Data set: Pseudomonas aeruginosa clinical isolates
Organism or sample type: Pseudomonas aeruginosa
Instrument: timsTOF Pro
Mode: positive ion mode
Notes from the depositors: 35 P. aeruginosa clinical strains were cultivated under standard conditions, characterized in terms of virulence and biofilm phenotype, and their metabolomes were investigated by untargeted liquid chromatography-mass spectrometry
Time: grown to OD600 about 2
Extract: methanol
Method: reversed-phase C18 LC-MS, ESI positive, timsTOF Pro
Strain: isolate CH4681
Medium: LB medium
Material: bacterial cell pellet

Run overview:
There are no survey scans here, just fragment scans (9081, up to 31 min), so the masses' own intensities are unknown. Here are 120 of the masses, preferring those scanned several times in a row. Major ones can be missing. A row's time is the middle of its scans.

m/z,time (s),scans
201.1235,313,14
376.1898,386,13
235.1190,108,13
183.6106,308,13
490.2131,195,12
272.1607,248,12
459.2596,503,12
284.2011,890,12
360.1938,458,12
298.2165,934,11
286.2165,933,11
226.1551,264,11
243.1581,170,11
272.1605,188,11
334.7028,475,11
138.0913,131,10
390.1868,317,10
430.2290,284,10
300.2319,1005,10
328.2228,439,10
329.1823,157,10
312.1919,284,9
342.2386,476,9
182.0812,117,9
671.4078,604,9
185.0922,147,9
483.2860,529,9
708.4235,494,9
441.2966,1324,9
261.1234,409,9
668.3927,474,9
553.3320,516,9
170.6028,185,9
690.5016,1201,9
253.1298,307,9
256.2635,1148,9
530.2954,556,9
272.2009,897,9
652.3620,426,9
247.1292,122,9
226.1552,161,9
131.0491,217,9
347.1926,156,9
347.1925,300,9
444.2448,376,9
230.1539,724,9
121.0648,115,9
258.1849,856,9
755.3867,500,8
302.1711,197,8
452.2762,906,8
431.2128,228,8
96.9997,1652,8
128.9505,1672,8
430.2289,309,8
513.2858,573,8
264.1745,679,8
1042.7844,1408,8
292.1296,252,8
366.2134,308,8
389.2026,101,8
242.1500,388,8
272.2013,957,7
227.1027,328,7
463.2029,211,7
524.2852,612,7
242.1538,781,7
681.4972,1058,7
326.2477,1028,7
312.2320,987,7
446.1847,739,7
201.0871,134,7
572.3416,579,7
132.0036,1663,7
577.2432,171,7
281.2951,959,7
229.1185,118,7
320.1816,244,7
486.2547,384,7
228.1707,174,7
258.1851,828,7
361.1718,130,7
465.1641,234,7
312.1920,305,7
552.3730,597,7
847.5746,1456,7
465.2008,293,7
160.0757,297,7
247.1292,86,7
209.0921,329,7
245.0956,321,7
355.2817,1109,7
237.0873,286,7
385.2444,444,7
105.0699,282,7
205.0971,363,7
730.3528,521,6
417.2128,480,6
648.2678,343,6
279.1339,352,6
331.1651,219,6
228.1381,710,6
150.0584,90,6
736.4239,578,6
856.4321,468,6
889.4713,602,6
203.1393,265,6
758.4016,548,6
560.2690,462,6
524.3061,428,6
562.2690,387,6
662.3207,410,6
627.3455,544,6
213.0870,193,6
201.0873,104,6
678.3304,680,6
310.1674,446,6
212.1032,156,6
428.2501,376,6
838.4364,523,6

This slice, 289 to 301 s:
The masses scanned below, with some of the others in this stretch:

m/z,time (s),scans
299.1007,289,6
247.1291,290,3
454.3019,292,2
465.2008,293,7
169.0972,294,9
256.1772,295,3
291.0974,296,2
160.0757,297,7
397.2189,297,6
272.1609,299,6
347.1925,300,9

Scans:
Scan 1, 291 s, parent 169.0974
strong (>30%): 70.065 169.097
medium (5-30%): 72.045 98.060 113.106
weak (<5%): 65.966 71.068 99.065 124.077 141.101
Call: [M+H]+ of C8H12N2O2; best candidate, uncertain: Cyclo(-Ala-Pro), CC1N=C(O)C2CCCN2C1=O. Class: Carboxylic acids and derivatives.
Assigned peaks: 70.065 C4H8N+; 72.045 C3H6NO+; 98.060 C5H8NO+; 169.097 C8H13N2O2+ precursor
Structure candidates for C8H12N2O2 [M+H]+, most likely first: Cyclo(-Ala-Pro), CC1N=C(O)C2CCCN2C1=O: 69%; not listed: 31%

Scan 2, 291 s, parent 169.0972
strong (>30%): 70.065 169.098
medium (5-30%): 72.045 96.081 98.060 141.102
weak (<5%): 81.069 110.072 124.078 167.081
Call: [M+H]+ of C8H12N2O2; best candidate, uncertain: Cyclo(-Ala-Pro), CC1N=C(O)C2CCCN2C1=O. Class: Carboxylic acids and derivatives.
Assigned peaks: 70.065 C4H8N+; 72.045 C3H6NO+; 96.081 C6H10N+; 98.060 C5H8NO+; 141.102 C7H13N2O+; 169.098 C8H13N2O2+ precursor
Structure candidates for C8H12N2O2 [M+H]+, most likely first: Cyclo(-Ala-Pro), CC1N=C(O)C2CCCN2C1=O: 70%; not listed: 30%

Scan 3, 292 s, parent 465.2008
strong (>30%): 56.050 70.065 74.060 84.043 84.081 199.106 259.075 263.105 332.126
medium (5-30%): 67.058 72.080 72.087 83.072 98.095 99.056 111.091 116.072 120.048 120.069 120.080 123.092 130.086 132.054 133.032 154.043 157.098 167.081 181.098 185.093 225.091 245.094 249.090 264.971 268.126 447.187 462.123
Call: Tentative composition C18H33N4O8S+.
Assigned peaks: 70.065 C4H8N+; 72.080 C4H10N+; 74.060 C3H8NO+; 84.081 C5H10N+; 98.095 C6H12N+; 99.056 C4H7N2O+; 111.091 C6H11N2+; 120.048 C4H10NOS+; 120.069 C7H8N2+•; 123.092 C7H11N2+; 130.086 C6H12NO2+; 133.032 C5H9O2S+; 154.043 C6H8N3S+; 157.098 C7H13N2O2+; 167.081 C8H11N2O2+; 181.098 C9H13N2O2+; 245.094 C16H11N3+•; 259.075 C10H15N2O4S+; 263.105 C10H19N2O4S+
Structure candidates for C18H32N4O8S [M+H]+, most likely first: CC(O)C(NC(=O)C(N)CCS(C)=O)C(=O)NC(C(=O)N1CCCC1C(=O)O)C(C)O (in silico): 8%; CC(O)C(N)C(=O)NC(CCS(C)=O)C(=O)NC(C(=O)N1CCCC1C(=O)O)C(C)O (in silico): 4%; not listed: 88%

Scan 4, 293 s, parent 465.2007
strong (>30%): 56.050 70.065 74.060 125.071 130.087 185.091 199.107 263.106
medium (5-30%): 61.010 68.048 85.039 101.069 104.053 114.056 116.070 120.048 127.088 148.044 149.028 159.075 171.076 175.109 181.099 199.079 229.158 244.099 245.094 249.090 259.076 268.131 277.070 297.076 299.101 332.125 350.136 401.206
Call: Ion C18H33N4O8S+, likely [M+H]+ of C18H32N4O8S; structure open. Class: Polypeptides. A better scan would help confirm this.
Assigned peaks: 56.050 C3H6N+; 61.010 C2H5S+; 70.065 C4H8N+; 74.060 C3H8NO+; 104.053 C4H10NS+; 114.056 C5H8NO2+; 116.070 C5H10NO2+; 120.048 C4H10NOS+; 125.071 C6H9N2O+; 130.087 C6H12NO2+; 149.028 C5H9O3S+; 159.075 C6H11N2O3+; 171.076 C7H11N2O3+; 175.109 C10H13N3+•; 185.091 C8H13N2O3+; 199.079 C10H15O2S+; 199.107 C9H15N2O3+; 229.158 C16H21O+; 245.094 C16H11N3+•; 263.106 C10H19N2O4S+; 277.070 C6H17N2O8S+; 299.101 C8H19N4O6S+; 350.136 C16H20N3O6+
Structure candidates for C18H32N4O8S [M+H]+, most likely first: CC(O)C(N)C(=O)NC(C(=O)NC(CCS(C)=O)C(=O)N1CCCC1C(=O)O)C(C)O (in silico): 12%; not listed: 88%

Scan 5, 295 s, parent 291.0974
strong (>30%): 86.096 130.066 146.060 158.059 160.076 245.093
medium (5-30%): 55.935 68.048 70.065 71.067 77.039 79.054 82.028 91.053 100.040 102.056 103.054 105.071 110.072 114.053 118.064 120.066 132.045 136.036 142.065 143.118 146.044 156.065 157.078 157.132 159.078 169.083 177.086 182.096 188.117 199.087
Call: Tentative composition C14H15N2O5+. A better scan would help confirm this.

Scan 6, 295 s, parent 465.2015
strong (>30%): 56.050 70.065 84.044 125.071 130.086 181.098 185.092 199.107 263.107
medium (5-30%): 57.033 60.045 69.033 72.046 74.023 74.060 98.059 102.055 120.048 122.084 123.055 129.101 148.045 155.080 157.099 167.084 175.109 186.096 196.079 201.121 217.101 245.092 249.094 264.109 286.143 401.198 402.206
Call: Ion C18H33N4O8S+, likely [M+H]+ of C18H32N4O8S; structure open. Class: Polypeptides. A better scan would help confirm this.
Assigned peaks: 57.033 C3H5O+; 60.045 C2H6NO+; 69.033 C4H5O+; 70.065 C4H8N+; 74.023 C2H4NO2+; 74.060 C3H8NO+; 84.044 C4H6NO+; 98.059 C5H8NO+; 102.055 C4H8NO2+; 120.048 C4H10NOS+; 122.084 C7H10N2+•; 123.055 C6H7N2O+; 125.071 C6H9N2O+; 129.101 C6H13N2O+; 130.086 C6H12NO2+; 181.098 C9H13N2O2+; 185.092 C8H13N2O3+; 196.079 C10H14NOS+; 199.107 C9H15N2O3+; 249.094 C14H17O2S+; 263.107 C10H19N2O4S+; 286.143 C9H24N3O5S+
Structure candidates for C18H32N4O8S [M+H]+, most likely first: CC(O)C(N)C(=O)NC(C(=O)NC(CCS(C)=O)C(=O)N1CCCC1C(=O)O)C(C)O (in silico): 11%; not listed: 89%

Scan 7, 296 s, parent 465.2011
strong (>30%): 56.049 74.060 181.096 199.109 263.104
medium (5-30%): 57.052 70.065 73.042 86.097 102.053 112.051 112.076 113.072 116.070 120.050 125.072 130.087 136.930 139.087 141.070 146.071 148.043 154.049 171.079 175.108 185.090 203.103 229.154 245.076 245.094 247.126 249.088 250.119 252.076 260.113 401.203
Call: Ion C18H33N4O8S+, likely [M+H]+ of C18H32N4O8S; structure open. Class: Polypeptides. A better scan would help confirm this.
Assigned peaks: 56.049 C3H6N+; 70.065 C4H8N+; 74.060 C3H8NO+; 86.097 C5H12N+; 112.051 C4H6N3O+; 112.076 C6H10NO+; 113.072 C5H9N2O+; 116.070 C5H10NO2+; 125.072 C6H9N2O+; 139.087 C7H11N2O+; 141.070 C11H9+; 146.071 C8H8N3+; 148.043 C5H10NO2S+; 175.108 C7H15N2O3+; 181.096 C9H13N2O2+; 203.103 C8H15N2O4+; 229.154 C11H21N2O3+; 245.094 C16H11N3+•; 247.126 C14H19N2S+; 250.119 C12H16N3O3+; 252.076 C14H10N3O2+; 260.113 C11H18NO6+; 401.203 C17H29N4O7+
Structure candidates for C18H32N4O8S [M+H]+, most likely first: CC(O)C(N)C(=O)NC(C(=O)NC(CCS(C)=O)C(=O)N1CCCC1C(=O)O)C(C)O (in silico): 12%; not listed: 88%

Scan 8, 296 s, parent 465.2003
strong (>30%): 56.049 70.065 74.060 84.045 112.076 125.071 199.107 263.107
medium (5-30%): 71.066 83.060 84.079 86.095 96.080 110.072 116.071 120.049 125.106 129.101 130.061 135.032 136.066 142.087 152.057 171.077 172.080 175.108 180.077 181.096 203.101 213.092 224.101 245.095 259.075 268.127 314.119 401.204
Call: Ion C18H33N4O8S+, likely [M+H]+ of C18H32N4O8S; structure open. A better scan would help confirm this.
Assigned peaks: 56.049 C3H6N+; 70.065 C4H8N+; 74.060 C3H8NO+; 83.060 C4H7N2+; 84.045 C4H6NO+; 86.095 C5H12N+; 96.080 C6H10N+; 110.072 C5H8N3+; 112.076 C6H10NO+; 116.071 C5H10NO2+; 125.071 C6H9N2O+; 130.061 C4H8N3O2+; 135.032 C7H5NO2+•; 142.087 C7H12NO2+; 171.077 C7H11N2O3+; 175.108 C7H15N2O3+; 180.077 C8H10N3O2+; 181.096 C9H13N2O2+; 199.107 C9H15N2O3+; 213.092 C14H13O2+; 245.095 C10H17N2O3S+; 259.075 C10H15N2O4S+; 401.204 C17H29N4O7+

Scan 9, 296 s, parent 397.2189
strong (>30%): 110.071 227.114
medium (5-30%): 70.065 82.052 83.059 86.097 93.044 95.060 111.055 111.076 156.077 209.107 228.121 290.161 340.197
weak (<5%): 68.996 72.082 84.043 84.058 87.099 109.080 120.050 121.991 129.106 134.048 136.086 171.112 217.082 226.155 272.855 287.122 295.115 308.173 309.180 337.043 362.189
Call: Ion C17H29N6O5+, likely [M+H]+ of C17H28N6O5; structure open. Class: Polypeptides.
Assigned peaks: 70.065 C4H8N+; 86.097 C5H12N+; 95.060 C5H7N2+; 110.071 C5H8N3+; 111.055 C5H7N2O+; 156.077 C6H10N3O2+; 171.112 C8H15N2O2+; 209.107 C14H13N2+; 227.114 C9H15N4O3+; 290.161 C14H20N5O2+; 340.197 C15H26N5O4+

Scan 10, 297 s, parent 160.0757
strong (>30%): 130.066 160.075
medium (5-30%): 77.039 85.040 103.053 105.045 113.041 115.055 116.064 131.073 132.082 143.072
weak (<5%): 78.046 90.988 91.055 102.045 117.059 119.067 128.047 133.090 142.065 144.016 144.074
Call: [M+H]+ of C10H9NO; best candidate, uncertain: quinolin-4-ylmethanol, OCc1ccnc2ccccc12. Class: Quinolines and derivatives. A better scan would help confirm this.
Assigned peaks: 77.039 C6H5+; 91.055 C7H7+; 115.055 C9H7+; 130.066 C9H8N+; 131.073 C9H9N+•; 142.065 C10H8N+; 143.072 C10H9N+•; 160.075 C10H10NO+ precursor
Structure candidates for C10H9NO [M+H]+, most likely first: quinolin-4-ylmethanol, OCc1ccnc2ccccc12: 55%; not listed: 45%

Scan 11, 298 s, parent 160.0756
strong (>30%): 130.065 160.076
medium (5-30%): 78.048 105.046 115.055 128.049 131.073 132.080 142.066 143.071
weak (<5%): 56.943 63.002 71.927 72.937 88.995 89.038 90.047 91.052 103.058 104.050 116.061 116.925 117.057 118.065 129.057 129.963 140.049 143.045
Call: [M+H]+ of C10H9NO; best candidate, uncertain: quinolin-4-ylmethanol, OCc1ccnc2ccccc12. A better scan would help confirm this.
Assigned peaks: 89.038 C7H5+; 104.050 C7H6N+; 115.055 C9H7+; 118.065 C8H8N+; 128.049 C9H6N+; 130.065 C9H8N+; 131.073 C9H9N+•; 142.066 C10H8N+; 160.076 C10H10NO+ precursor
Structure candidates for C10H9NO [M+H]+, most likely first: quinolin-4-ylmethanol, OCc1ccnc2ccccc12: 64%; not listed: 36%

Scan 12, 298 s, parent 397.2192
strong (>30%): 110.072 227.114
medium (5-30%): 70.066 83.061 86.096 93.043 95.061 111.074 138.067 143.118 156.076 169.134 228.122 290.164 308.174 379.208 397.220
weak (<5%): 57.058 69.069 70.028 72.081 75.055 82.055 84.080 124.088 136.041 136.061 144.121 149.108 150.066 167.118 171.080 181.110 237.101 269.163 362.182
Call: Ion C17H29N6O5+, likely [M+H]+ of C17H28N6O5; structure open. Class: Polypeptides.
Assigned peaks: 72.081 C4H10N+; 83.061 C4H7N2+; 84.080 C5H10N+; 86.096 C5H12N+; 95.061 C5H7N2+; 110.072 C5H8N3+; 143.118 C7H15N2O+; 149.108 C9H13N2+; 169.134 C9H17N2O+; 171.080 C12H11O+; 227.114 C9H15N4O3+; 228.122 C11H18NO4+; 379.208 C17H27N6O4+; 397.220 C17H29N6O5+ precursor
Structure candidates for C17H28N6O5 [M+H]+, most likely first: CC(C)CC(NC(=O)CN)C(=O)NC(Cc1cnc[nH]1)C(=O)NC(C)C(=O)O (in silico): 12%; CCC(C)C(NC(=O)CN)C(=O)NC(Cc1cnc[nH]1)C(=O)NC(C)C(=O)O (in silico): 10%; not listed: 78%

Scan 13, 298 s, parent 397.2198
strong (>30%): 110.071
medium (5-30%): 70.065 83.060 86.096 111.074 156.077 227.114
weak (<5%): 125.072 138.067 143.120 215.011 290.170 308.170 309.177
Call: Ion C17H29N6O5+, likely [M+H]+ of C17H28N6O5; structure open. Class: Polypeptides.
Assigned peaks: 70.065 C4H8N+; 83.060 C4H7N2+; 86.096 C5H12N+; 110.071 C5H8N3+; 156.077 C6H10N3O2+; 227.114 C9H15N4O3+; 290.170 C12H24N3O5+

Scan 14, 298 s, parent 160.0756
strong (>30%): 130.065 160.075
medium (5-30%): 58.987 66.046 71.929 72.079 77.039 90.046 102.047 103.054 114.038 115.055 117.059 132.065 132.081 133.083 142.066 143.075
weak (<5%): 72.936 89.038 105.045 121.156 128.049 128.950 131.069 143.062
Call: [M+H]+ of C10H9NO; best candidate, uncertain: quinolin-4-ylmethanol, OCc1ccnc2ccccc12. A better scan would help confirm this.
Assigned peaks: 77.039 C6H5+; 89.038 C7H5+; 102.047 C8H6+•; 103.054 C8H7+; 115.055 C9H7+; 128.049 C9H6N+; 130.065 C9H8N+; 132.081 C9H10N+; 142.066 C10H8N+; 160.075 C10H10NO+ precursor
Structure candidates for C10H9NO [M+H]+, most likely first: quinolin-4-ylmethanol, OCc1ccnc2ccccc12: 64%; not listed: 36%

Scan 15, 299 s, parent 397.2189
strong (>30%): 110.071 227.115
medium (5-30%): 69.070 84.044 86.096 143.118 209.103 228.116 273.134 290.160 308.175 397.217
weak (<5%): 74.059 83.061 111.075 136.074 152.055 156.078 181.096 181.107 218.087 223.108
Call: Ion C17H29N6O5+, likely [M+H]+ of C17H28N6O5; structure open. Class: Polypeptides.
Assigned peaks: 69.070 C5H9+; 83.061 C4H7N2+; 84.044 C4H6NO+; 86.096 C5H12N+; 110.071 C5H8N3+; 143.118 C7H15N2O+; 209.103 C9H13N4O2+; 227.115 C9H15N4O3+; 273.134 C14H17N4O2+; 290.160 C14H20N5O2+; 397.217 C17H29N6O5+ precursor
Structure candidates for C17H28N6O5 [M+H]+, most likely first: CC(C)CC(NC(=O)CN)C(=O)NC(Cc1cnc[nH]1)C(=O)NC(C)C(=O)O (in silico): 12%; CCC(C)C(NC(=O)CN)C(=O)NC(Cc1cnc[nH]1)C(=O)NC(C)C(=O)O (in silico): 10%; not listed: 78%

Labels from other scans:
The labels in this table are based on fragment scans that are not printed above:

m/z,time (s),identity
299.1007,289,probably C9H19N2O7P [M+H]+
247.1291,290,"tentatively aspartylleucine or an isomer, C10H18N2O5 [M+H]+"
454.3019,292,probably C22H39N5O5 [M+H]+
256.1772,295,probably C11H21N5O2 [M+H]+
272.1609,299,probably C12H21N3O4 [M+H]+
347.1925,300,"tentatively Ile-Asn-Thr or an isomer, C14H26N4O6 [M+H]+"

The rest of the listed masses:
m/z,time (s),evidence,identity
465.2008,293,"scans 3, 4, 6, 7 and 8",probably C18H32N4O8S [M+H]+
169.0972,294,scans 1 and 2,"tentatively Cyclo(-Ala-Pro), C8H12N2O2 [M+H]+"
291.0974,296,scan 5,tentatively C14H15N2O5+
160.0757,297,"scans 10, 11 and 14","tentatively quinolin-4-ylmethanol, C10H9NO [M+H]+"
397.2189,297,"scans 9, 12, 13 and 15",probably C17H28N6O5 [M+H]+